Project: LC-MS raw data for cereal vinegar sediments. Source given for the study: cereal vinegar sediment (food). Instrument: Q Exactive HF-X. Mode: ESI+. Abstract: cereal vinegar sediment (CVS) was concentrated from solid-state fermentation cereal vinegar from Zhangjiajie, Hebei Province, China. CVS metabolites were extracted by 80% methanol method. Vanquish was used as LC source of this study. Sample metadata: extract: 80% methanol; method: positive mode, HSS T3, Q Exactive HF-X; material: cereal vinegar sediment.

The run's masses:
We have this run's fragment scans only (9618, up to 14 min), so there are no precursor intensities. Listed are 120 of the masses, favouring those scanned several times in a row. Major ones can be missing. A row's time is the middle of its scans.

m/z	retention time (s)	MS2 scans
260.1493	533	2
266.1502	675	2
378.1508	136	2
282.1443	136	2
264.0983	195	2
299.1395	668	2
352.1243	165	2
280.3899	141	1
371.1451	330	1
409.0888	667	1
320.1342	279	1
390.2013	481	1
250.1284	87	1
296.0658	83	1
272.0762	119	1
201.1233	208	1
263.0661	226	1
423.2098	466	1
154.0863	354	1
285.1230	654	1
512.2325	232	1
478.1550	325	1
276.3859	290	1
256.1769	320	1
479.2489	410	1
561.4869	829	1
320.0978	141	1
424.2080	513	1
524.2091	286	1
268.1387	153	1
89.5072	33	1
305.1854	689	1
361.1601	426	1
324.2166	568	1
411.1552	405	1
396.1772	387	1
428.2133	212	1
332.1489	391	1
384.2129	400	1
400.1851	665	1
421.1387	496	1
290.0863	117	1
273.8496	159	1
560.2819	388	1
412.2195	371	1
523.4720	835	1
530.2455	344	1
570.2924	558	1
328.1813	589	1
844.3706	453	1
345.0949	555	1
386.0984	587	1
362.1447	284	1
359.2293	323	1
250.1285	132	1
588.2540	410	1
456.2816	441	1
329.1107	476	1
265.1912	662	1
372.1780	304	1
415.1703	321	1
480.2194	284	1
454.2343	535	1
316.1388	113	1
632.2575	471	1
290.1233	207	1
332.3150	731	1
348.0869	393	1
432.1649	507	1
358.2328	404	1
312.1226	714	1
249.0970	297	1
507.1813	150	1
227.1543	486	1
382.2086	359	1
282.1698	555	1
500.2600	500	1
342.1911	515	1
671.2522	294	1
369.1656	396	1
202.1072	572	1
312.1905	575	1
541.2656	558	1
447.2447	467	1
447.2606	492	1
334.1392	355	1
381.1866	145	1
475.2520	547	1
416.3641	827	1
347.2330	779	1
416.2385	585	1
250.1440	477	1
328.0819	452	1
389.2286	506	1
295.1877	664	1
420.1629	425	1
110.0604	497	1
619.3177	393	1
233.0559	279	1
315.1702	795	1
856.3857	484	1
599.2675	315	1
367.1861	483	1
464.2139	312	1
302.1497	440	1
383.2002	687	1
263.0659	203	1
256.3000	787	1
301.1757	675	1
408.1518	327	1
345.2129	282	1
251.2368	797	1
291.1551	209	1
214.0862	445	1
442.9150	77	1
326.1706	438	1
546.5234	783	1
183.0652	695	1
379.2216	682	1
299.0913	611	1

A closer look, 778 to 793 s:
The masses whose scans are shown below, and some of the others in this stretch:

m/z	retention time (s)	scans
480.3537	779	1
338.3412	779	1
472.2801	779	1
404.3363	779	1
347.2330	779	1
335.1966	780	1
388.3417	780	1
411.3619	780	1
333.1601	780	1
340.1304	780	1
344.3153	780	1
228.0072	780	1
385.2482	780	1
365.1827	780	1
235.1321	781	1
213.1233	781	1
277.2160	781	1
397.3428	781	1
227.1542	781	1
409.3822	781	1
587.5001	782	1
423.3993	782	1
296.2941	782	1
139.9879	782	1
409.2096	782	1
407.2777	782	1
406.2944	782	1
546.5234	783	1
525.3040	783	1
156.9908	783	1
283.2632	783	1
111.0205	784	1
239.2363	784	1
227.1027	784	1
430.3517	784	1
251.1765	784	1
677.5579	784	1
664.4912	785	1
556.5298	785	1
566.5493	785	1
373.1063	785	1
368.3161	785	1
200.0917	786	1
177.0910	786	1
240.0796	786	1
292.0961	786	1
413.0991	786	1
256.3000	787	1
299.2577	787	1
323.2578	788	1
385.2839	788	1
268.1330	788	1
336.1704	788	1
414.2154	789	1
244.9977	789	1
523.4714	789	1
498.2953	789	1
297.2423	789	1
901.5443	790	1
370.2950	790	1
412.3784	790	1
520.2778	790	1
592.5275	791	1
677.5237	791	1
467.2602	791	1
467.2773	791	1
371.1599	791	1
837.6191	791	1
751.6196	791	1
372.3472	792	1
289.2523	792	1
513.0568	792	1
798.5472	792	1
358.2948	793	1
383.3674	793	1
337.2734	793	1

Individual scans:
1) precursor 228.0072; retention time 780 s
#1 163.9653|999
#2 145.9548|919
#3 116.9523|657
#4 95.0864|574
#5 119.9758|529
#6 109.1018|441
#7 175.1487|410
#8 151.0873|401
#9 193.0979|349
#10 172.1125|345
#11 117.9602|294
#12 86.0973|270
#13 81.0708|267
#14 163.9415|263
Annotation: Unknown.

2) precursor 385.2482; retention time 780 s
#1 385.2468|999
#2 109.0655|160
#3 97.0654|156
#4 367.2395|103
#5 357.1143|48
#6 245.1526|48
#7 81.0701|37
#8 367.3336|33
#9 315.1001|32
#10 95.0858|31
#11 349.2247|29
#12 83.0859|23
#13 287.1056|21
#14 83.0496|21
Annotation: Tentative formulas, best first: C23H33N2O3+, score 0.89. Top candidate: [M+H]+ of C23H32N2O3. Under C23H33N2O3+: assigned product ions: 367.2395 C23H31N2O2+, 109.0655 C7H9O+, 97.0654 C6H9O+, 95.0858 C7H11+, 83.0859 C6H11+, 83.0496 C5H7O+, 81.0701 C6H9+. Neutral losses: H2O to 367.2395.

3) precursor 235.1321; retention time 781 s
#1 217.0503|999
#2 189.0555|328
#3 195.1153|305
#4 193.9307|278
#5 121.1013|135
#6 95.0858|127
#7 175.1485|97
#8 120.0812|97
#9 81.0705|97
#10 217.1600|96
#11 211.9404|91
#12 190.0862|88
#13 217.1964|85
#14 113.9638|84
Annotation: Best ion formula, uncertain: C14H19O3+. This spectrum alone may not be enough to confirm it.

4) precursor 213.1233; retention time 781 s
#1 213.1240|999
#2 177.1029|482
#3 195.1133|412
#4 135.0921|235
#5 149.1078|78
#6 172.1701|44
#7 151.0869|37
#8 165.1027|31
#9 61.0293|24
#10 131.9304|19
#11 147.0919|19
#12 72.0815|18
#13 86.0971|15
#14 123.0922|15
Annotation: Composition C10H17N2O3+; not identified further.
Peak assignments:
- 213.1240 C10H17N2O3+ precursor
- 195.1133 C10H15N2O2+ loss of H2O
- 177.1029 C10H13N2O+ loss of 2 H2O
- 165.1027 C9H13N2O+ loss of CH4O2
- 151.0869 C8H11N2O+ loss of C2H6O2
- 149.1078 C9H13N2+ loss of CH2O2 + H2O
- 135.0921 C8H11N2+ loss of C2H6O3
- 61.0293 C2H5O2+

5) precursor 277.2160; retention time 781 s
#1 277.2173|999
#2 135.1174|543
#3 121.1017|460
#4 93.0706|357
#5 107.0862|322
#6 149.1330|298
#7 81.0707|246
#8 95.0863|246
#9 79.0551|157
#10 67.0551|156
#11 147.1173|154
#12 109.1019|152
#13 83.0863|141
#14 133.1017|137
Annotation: Composition C18H29O2+; not identified further.
Peak assignments:
- 277.2173 C18H29O2+ precursor
- 149.1330 C11H17+
- 147.1173 C11H15+
- 135.1174 C10H15+
- 133.1017 C10H13+
- 121.1017 C9H13+
- 109.1019 C8H13+
- 107.0862 C8H11+
- 95.0863 C7H11+
- 93.0706 C7H9+
- 83.0863 C6H11+
- 81.0707 C6H9+
- 79.0551 C6H7+
- 67.0551 C5H7+

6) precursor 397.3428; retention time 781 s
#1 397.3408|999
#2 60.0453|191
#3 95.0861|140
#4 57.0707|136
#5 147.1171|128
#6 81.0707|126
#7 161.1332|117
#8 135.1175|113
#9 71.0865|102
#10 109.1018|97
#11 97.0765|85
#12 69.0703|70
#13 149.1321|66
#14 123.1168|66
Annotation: Tentative formulas, best first: C23H45N2O3+, score 0.52. Top candidate: [M+H]+ of C23H44N2O3. Under C23H45N2O3+: fragments: 161.1332 C12H17+, 147.1171 C11H15+, 135.1175 C10H15+, 123.1168 C9H15+, 109.1018 C8H13+, 97.0765 C5H9N2+, 95.0861 C7H11+, 81.0707 C6H9+, 71.0865 C5H11+, 69.0703 C5H9+, 60.0453 C2H6NO+, 57.0707 C4H9+.

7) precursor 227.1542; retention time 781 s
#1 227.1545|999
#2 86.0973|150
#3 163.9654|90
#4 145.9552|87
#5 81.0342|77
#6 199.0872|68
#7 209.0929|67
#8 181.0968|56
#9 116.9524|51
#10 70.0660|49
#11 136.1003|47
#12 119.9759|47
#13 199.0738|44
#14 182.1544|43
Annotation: Low-mass fragments fit 86.0973 C5H12N+, 70.0660 C4H8N+.

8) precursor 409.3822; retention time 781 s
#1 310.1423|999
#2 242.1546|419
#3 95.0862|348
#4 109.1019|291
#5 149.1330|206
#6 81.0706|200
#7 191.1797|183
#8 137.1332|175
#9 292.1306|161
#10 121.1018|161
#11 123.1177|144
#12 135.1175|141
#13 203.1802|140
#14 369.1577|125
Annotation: C30H49+; most likely C30H50O as [M+H-H2O]+. No structure assigned. A better scan would help confirm this.
Peak assignments:
- 203.1802 C15H23+
- 191.1797 C14H23+
- 149.1330 C11H17+
- 137.1332 C10H17+
- 135.1175 C10H15+
- 123.1177 C9H15+
- 121.1018 C9H13+
- 109.1019 C8H13+
- 95.0862 C7H11+
- 81.0706 C6H9+

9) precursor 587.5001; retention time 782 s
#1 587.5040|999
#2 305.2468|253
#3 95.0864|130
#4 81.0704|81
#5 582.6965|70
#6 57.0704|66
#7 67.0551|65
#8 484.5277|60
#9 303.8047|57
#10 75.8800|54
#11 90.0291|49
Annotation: Best ion formula, uncertain: C36H68NaO4+.
Peak assignments:
- 587.5040 C36H68NaO4+ precursor
- 305.2468 C18H34NaO2+
- 95.0864 C7H11+
- 81.0704 C6H9+
- 67.0551 C5H7+
- 57.0704 C4H9+

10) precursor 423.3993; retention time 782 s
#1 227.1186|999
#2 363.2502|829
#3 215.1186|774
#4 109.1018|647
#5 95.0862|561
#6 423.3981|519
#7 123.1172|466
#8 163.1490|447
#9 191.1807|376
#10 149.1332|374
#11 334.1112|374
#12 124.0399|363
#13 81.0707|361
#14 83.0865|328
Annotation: Low-mass fragments fit 163.1490 C12H19+, 149.1332 C11H17+, 124.0399 C6H6NO2+, 123.1172 C9H15+, 109.1018 C8H13+, 95.0862 C7H11+, 83.0865 C6H11+, 81.0707 C6H9+.

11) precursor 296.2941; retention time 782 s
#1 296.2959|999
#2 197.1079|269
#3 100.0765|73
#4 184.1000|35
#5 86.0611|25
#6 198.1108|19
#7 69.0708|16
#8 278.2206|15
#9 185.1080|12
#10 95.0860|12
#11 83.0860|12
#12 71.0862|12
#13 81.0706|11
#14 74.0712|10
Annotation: Best ion formula, uncertain: C19H38NO+. This spectrum alone may not be enough to confirm it.

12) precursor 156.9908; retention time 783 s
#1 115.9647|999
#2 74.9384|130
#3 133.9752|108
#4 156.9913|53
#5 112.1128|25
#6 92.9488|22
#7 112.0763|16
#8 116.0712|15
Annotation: Reads as inorganic or metal-containing ion.

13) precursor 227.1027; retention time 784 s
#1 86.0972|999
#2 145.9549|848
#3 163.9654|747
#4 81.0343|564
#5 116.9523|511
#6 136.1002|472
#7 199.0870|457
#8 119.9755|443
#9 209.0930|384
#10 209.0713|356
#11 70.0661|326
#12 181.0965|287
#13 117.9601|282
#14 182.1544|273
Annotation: Composition C10H15N2O4+; not identified further.

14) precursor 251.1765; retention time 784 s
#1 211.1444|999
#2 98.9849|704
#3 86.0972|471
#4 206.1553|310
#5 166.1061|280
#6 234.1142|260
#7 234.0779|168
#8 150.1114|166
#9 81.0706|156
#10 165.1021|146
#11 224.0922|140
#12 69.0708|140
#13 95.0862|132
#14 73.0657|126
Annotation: Neutral losses: CH3NO to 206.1553. Low-mass fragments fit 95.0862 C7H11+, 86.0972 C5H12N+, 81.0706 C6H9+, 73.0657 C4H9O+, 69.0708 C5H9+.

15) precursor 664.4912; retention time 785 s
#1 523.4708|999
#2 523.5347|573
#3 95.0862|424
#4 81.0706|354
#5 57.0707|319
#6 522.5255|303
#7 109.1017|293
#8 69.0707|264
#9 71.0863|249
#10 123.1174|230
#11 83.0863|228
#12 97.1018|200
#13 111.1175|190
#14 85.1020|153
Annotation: Composition C35H71NO8P+; not identified further. Likely class: Glycerophospholipids.
Peak assignments:
- 522.5255 C34H68NO2+
- 123.1174 C9H15+
- 111.1175 C8H15+
- 109.1017 C8H13+
- 97.1018 C7H13+
- 95.0862 C7H11+
- 85.1020 C6H13+
- 83.0863 C6H11+
- 81.0706 C6H9+
- 71.0863 C5H11+
- 69.0707 C5H9+
- 57.0707 C4H9+

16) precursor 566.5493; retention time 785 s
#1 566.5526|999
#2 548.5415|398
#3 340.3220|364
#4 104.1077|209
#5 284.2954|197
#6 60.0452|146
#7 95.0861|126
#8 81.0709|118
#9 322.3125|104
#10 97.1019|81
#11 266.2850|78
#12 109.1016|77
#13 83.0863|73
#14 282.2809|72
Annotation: Likely the lipid Cer 36:0;O3 (C36H73NO4, [M+H-H2O]+).
Peak assignments:
- 566.5526 C36H72NO3+ precursor
- 548.5415 C36H70NO2+ loss of H2O
- 340.3220 C21H42NO2+
- 322.3125 C21H40NO+
- 284.2954 C18H38NO+
- 282.2809 C18H36NO+
- 266.2850 C18H36N+
- 109.1016 C8H13+
- 104.1077 C5H14NO+
- 97.1019 C7H13+
- 95.0861 C7H11+
- 83.0863 C6H11+
- 81.0709 C6H9+
- 60.0452 C2H6NO+

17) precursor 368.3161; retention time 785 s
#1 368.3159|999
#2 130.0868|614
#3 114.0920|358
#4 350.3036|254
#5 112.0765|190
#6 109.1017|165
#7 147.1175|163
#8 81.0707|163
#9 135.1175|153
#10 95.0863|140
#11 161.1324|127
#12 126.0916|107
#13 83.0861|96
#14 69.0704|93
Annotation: C22H42NO3+; most likely C22H41NO3 as [M+H]+. No structure assigned.
Peak assignments:
- 368.3159 C22H42NO3+ precursor
- 161.1324 C12H17+
- 147.1175 C11H15+
- 135.1175 C10H15+
- 130.0868 C6H12NO2+
- 126.0916 C7H12NO+
- 114.0920 C6H12NO+
- 112.0765 C6H10NO+
- 109.1017 C8H13+
- 95.0863 C7H11+
- 83.0861 C6H11+
- 81.0707 C6H9+
- 69.0704 C5H9+

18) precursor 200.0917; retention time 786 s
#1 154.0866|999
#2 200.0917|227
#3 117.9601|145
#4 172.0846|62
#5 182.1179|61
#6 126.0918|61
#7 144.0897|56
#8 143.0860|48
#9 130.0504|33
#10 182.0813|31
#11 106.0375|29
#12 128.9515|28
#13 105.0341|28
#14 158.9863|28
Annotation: Composition C9H14NO4+; not identified further. Likely class: Carboxylic acids and derivatives.
Peak assignments:
- 200.0917 C9H14NO4+ precursor
- 154.0866 C8H12NO2+ loss of CH2O2
- 126.0918 C7H12NO+ loss of C2H2O3

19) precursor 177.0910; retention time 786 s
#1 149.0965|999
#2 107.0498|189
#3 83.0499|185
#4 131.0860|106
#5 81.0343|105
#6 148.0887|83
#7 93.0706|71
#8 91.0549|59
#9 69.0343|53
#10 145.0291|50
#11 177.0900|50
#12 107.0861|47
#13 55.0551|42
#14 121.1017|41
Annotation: Composition C11H13O2+; not identified further.
Peak assignments:
- 177.0900 C11H13O2+ precursor
- 149.0965 C10H13O+ loss of CO
- 131.0860 C10H11+ loss of CH2O2
- 121.1017 C9H13+ loss of C2O2
- 107.0861 C8H11+ loss of C3H2O2
- 107.0498 C7H7O+ loss of C4H6O
- 93.0706 C7H9+ loss of C4H4O2
- 91.0549 C7H7+ loss of C4H6O2
- 83.0499 C5H7O+ loss of C6H6O
- 81.0343 C5H5O+ loss of C6H8O
- 69.0343 C4H5O+
- 55.0551 C4H7+

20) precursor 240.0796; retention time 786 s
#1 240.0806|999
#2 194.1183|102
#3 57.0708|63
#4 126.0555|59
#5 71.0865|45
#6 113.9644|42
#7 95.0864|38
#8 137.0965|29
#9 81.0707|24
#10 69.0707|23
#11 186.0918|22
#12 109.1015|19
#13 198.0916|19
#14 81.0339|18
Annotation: Low-mass fragments fit 137.0965 C9H13O+, 126.0555 C6H8NO2+, 109.1015 C8H13+, 95.0864 C7H11+, 81.0707 C6H9+, 81.0339 C5H5O+, 71.0865 C5H11+, 69.0707 C5H9+, 57.0708 C4H9+.

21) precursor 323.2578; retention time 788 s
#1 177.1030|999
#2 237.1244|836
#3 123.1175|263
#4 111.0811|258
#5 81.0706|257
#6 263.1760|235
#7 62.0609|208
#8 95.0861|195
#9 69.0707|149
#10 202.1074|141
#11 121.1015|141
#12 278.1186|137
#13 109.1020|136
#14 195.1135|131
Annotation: Composition C20H35O3+; not identified further.

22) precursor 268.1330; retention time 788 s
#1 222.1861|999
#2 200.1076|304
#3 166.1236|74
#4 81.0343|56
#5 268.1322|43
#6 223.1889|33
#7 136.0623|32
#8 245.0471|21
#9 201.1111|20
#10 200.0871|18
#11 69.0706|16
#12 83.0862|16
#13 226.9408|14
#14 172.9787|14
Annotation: Best ion formula, uncertain: C17H18NO2+. Another ion of the same compound would help confirm this. Much of the strong signal is not assigned to this ion.

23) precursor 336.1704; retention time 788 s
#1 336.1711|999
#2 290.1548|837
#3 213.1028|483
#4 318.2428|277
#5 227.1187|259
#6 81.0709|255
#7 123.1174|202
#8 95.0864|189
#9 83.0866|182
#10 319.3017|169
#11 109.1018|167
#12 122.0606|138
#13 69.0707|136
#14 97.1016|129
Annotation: Low-mass fragments fit 123.1174 C9H15+, 122.0606 C7H8NO+, 109.1018 C8H13+, 97.1016 C7H13+, 95.0864 C7H11+, 81.0709 C6H9+, 69.0707 C5H9+.

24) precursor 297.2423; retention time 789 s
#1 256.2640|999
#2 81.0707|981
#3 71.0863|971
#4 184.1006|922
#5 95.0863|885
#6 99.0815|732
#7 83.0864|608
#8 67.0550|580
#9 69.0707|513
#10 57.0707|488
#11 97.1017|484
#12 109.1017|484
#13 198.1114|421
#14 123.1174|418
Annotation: Composition C18H33O3+; not identified further.
Peak assignments:
- 123.1174 C9H15+
- 109.1017 C8H13+
- 99.0815 C6H11O+
- 97.1017 C7H13+
- 95.0863 C7H11+
- 83.0864 C6H11+
- 81.0707 C6H9+
- 71.0863 C5H11+
- 69.0707 C5H9+
- 67.0550 C5H7+
- 57.0707 C4H9+

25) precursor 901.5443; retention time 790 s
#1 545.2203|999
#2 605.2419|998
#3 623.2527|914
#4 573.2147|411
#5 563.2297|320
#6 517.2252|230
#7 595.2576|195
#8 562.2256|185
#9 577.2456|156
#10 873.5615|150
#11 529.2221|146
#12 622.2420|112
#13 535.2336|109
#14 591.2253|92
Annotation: Best ion formula, uncertain: C55H73N4O7+.
Peak assignments:
- 623.2527 C35H35N4O7+
- 605.2419 C35H33N4O6+
- 595.2576 C34H35N4O6+
- 591.2253 C34H31N4O6+
- 577.2456 C34H33N4O5+
- 573.2147 C34H29N4O5+
- 563.2297 C33H31N4O5+
- 562.2256 C35H32NO6+
- 545.2203 C33H29N4O4+
- 535.2336 C29H33N3O7+•
- 529.2221 C30H31N3O6+•
Ranked candidates for C55H72N4O7 [M+H]+:
- 43% C=Cc1c(C)c2cc3nc(c4c5[nH]c(cc6nc(cc1[nH]2)C(C=O)=C6CC)c(C)c5C(=O)C4(O)C(=O)OC)C(CCC(=O)OCC=C(C)CCCC(C)CCCC(C)CCCC(C)C)C3C
- 57% other

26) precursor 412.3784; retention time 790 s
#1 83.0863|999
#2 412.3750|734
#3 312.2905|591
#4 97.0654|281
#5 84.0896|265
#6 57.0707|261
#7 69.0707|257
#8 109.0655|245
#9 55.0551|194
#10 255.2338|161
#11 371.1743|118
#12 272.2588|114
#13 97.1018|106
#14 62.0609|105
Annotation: Tentative formulas, best first: C25H50NO3+, score 0.84. Top candidate: [M+H]+ of C25H49NO3. Under C25H50NO3+: fragment formulas: 312.2905 C19H38NO2+, 272.2588 C16H34NO2+, 255.2338 C16H31O2+, 109.0655 C7H9O+, 97.1018 C7H13+, 97.0654 C6H9O+, 83.0863 C6H11+, 69.0707 C5H9+, 62.0609 C2H8NO+, 57.0707 C4H9+, 55.0551 C4H7+.

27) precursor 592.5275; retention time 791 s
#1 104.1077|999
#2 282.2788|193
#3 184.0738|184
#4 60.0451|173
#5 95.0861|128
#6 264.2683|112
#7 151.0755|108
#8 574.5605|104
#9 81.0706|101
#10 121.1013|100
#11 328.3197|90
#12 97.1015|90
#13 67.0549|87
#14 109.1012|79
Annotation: Likely the lipid Cer 35:0;O3 (C35H71NO4, [M+Na]+). Another ion of the same compound would help confirm this.
Peak assignments:
- 264.2683 C16H35NNa+
- 151.0755 C9H11O2+
- 121.1013 C9H13+
- 109.1012 C8H13+
- 104.1077 C5H14NO+
- 97.1015 C7H13+
- 95.0861 C7H11+
- 81.0706 C6H9+
- 67.0549 C5H7+
- 60.0451 C2H6NO+

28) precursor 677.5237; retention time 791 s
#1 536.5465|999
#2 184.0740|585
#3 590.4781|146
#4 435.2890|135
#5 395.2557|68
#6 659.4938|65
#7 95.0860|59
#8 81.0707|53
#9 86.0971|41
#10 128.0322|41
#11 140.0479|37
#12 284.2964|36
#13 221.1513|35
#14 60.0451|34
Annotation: Low-mass fragments fit 95.0860 C7H11+, 81.0707 C6H9+.

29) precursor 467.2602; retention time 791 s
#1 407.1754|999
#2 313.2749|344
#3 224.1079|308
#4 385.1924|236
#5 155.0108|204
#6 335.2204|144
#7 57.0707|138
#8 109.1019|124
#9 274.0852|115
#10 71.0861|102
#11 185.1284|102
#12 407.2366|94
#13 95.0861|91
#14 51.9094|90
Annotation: Neutral losses: C5H8O4 to 335.2204. Low-mass fragments fit 109.1019 C8H13+, 95.0861 C7H11+, 71.0861 C5H11+, 57.0707 C4H9+.

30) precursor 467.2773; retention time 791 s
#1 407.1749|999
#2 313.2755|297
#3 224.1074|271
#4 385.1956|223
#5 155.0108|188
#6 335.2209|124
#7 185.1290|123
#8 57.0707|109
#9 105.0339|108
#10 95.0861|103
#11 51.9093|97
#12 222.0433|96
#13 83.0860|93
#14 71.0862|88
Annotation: Best ion formula, uncertain: C22H44O8P+. Another ion of the same compound would help confirm this.

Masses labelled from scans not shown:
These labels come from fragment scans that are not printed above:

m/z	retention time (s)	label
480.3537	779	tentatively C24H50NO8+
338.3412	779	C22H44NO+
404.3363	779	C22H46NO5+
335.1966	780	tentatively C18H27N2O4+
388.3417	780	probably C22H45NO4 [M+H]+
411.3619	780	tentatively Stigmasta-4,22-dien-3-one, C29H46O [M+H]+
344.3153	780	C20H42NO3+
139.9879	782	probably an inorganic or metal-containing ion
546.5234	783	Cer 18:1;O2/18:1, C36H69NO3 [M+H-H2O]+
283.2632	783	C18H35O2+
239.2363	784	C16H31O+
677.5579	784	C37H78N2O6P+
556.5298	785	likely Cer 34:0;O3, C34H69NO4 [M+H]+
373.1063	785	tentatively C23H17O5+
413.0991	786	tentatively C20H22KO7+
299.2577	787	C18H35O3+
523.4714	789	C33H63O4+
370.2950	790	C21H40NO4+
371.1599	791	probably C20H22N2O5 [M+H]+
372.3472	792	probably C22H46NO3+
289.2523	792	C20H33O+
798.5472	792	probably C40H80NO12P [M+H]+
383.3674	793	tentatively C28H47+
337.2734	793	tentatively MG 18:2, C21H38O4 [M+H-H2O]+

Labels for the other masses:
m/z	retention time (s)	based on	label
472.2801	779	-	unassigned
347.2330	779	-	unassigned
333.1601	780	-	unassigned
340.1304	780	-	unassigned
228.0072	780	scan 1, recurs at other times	unassigned (perhaps background, or a peak's tail)
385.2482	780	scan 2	unassigned
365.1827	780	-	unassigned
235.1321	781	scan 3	tentatively C14H19O3+
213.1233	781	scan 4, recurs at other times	C10H17N2O3+ (perhaps background, or a peak's tail)
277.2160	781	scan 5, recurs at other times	C18H29O2+ (perhaps background, or a peak's tail)
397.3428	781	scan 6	unassigned
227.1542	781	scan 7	unassigned
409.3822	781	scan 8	probably C30H50O [M+H-H2O]+
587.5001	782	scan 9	tentatively C36H68NaO4+
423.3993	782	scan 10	unassigned
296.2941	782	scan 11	tentatively C19H38NO+
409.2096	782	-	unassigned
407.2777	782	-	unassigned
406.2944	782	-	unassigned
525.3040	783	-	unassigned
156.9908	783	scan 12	probably an inorganic or metal-containing ion
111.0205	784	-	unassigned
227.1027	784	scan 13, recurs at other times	probably C10H15N2O4+ (perhaps background, or a peak's tail)
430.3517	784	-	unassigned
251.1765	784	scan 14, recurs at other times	unassigned (perhaps background, or a peak's tail)
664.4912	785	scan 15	C35H71NO8P+
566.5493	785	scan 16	likely Cer 36:0;O3, C36H73NO4 [M+H-H2O]+
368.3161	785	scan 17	probably C22H41NO3 [M+H]+
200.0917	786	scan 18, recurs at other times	C9H14NO4+ (perhaps background, or a peak's tail)
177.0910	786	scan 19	C11H13O2+
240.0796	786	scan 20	unassigned
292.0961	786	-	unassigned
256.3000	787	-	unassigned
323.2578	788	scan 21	probably C20H35O3+
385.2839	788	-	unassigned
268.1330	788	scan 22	tentatively C17H18NO2+ (the spectrum may be mixed)
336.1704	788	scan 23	unassigned
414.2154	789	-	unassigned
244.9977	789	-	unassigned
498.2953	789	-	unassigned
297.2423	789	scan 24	C18H33O3+
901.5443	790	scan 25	tentatively C55H73N4O7+
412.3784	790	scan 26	unassigned
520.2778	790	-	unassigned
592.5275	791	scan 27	likely Cer 35:0;O3, C35H71NO4 [M+Na]+
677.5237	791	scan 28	unassigned
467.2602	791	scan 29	unassigned
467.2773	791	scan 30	tentatively C22H44O8P+
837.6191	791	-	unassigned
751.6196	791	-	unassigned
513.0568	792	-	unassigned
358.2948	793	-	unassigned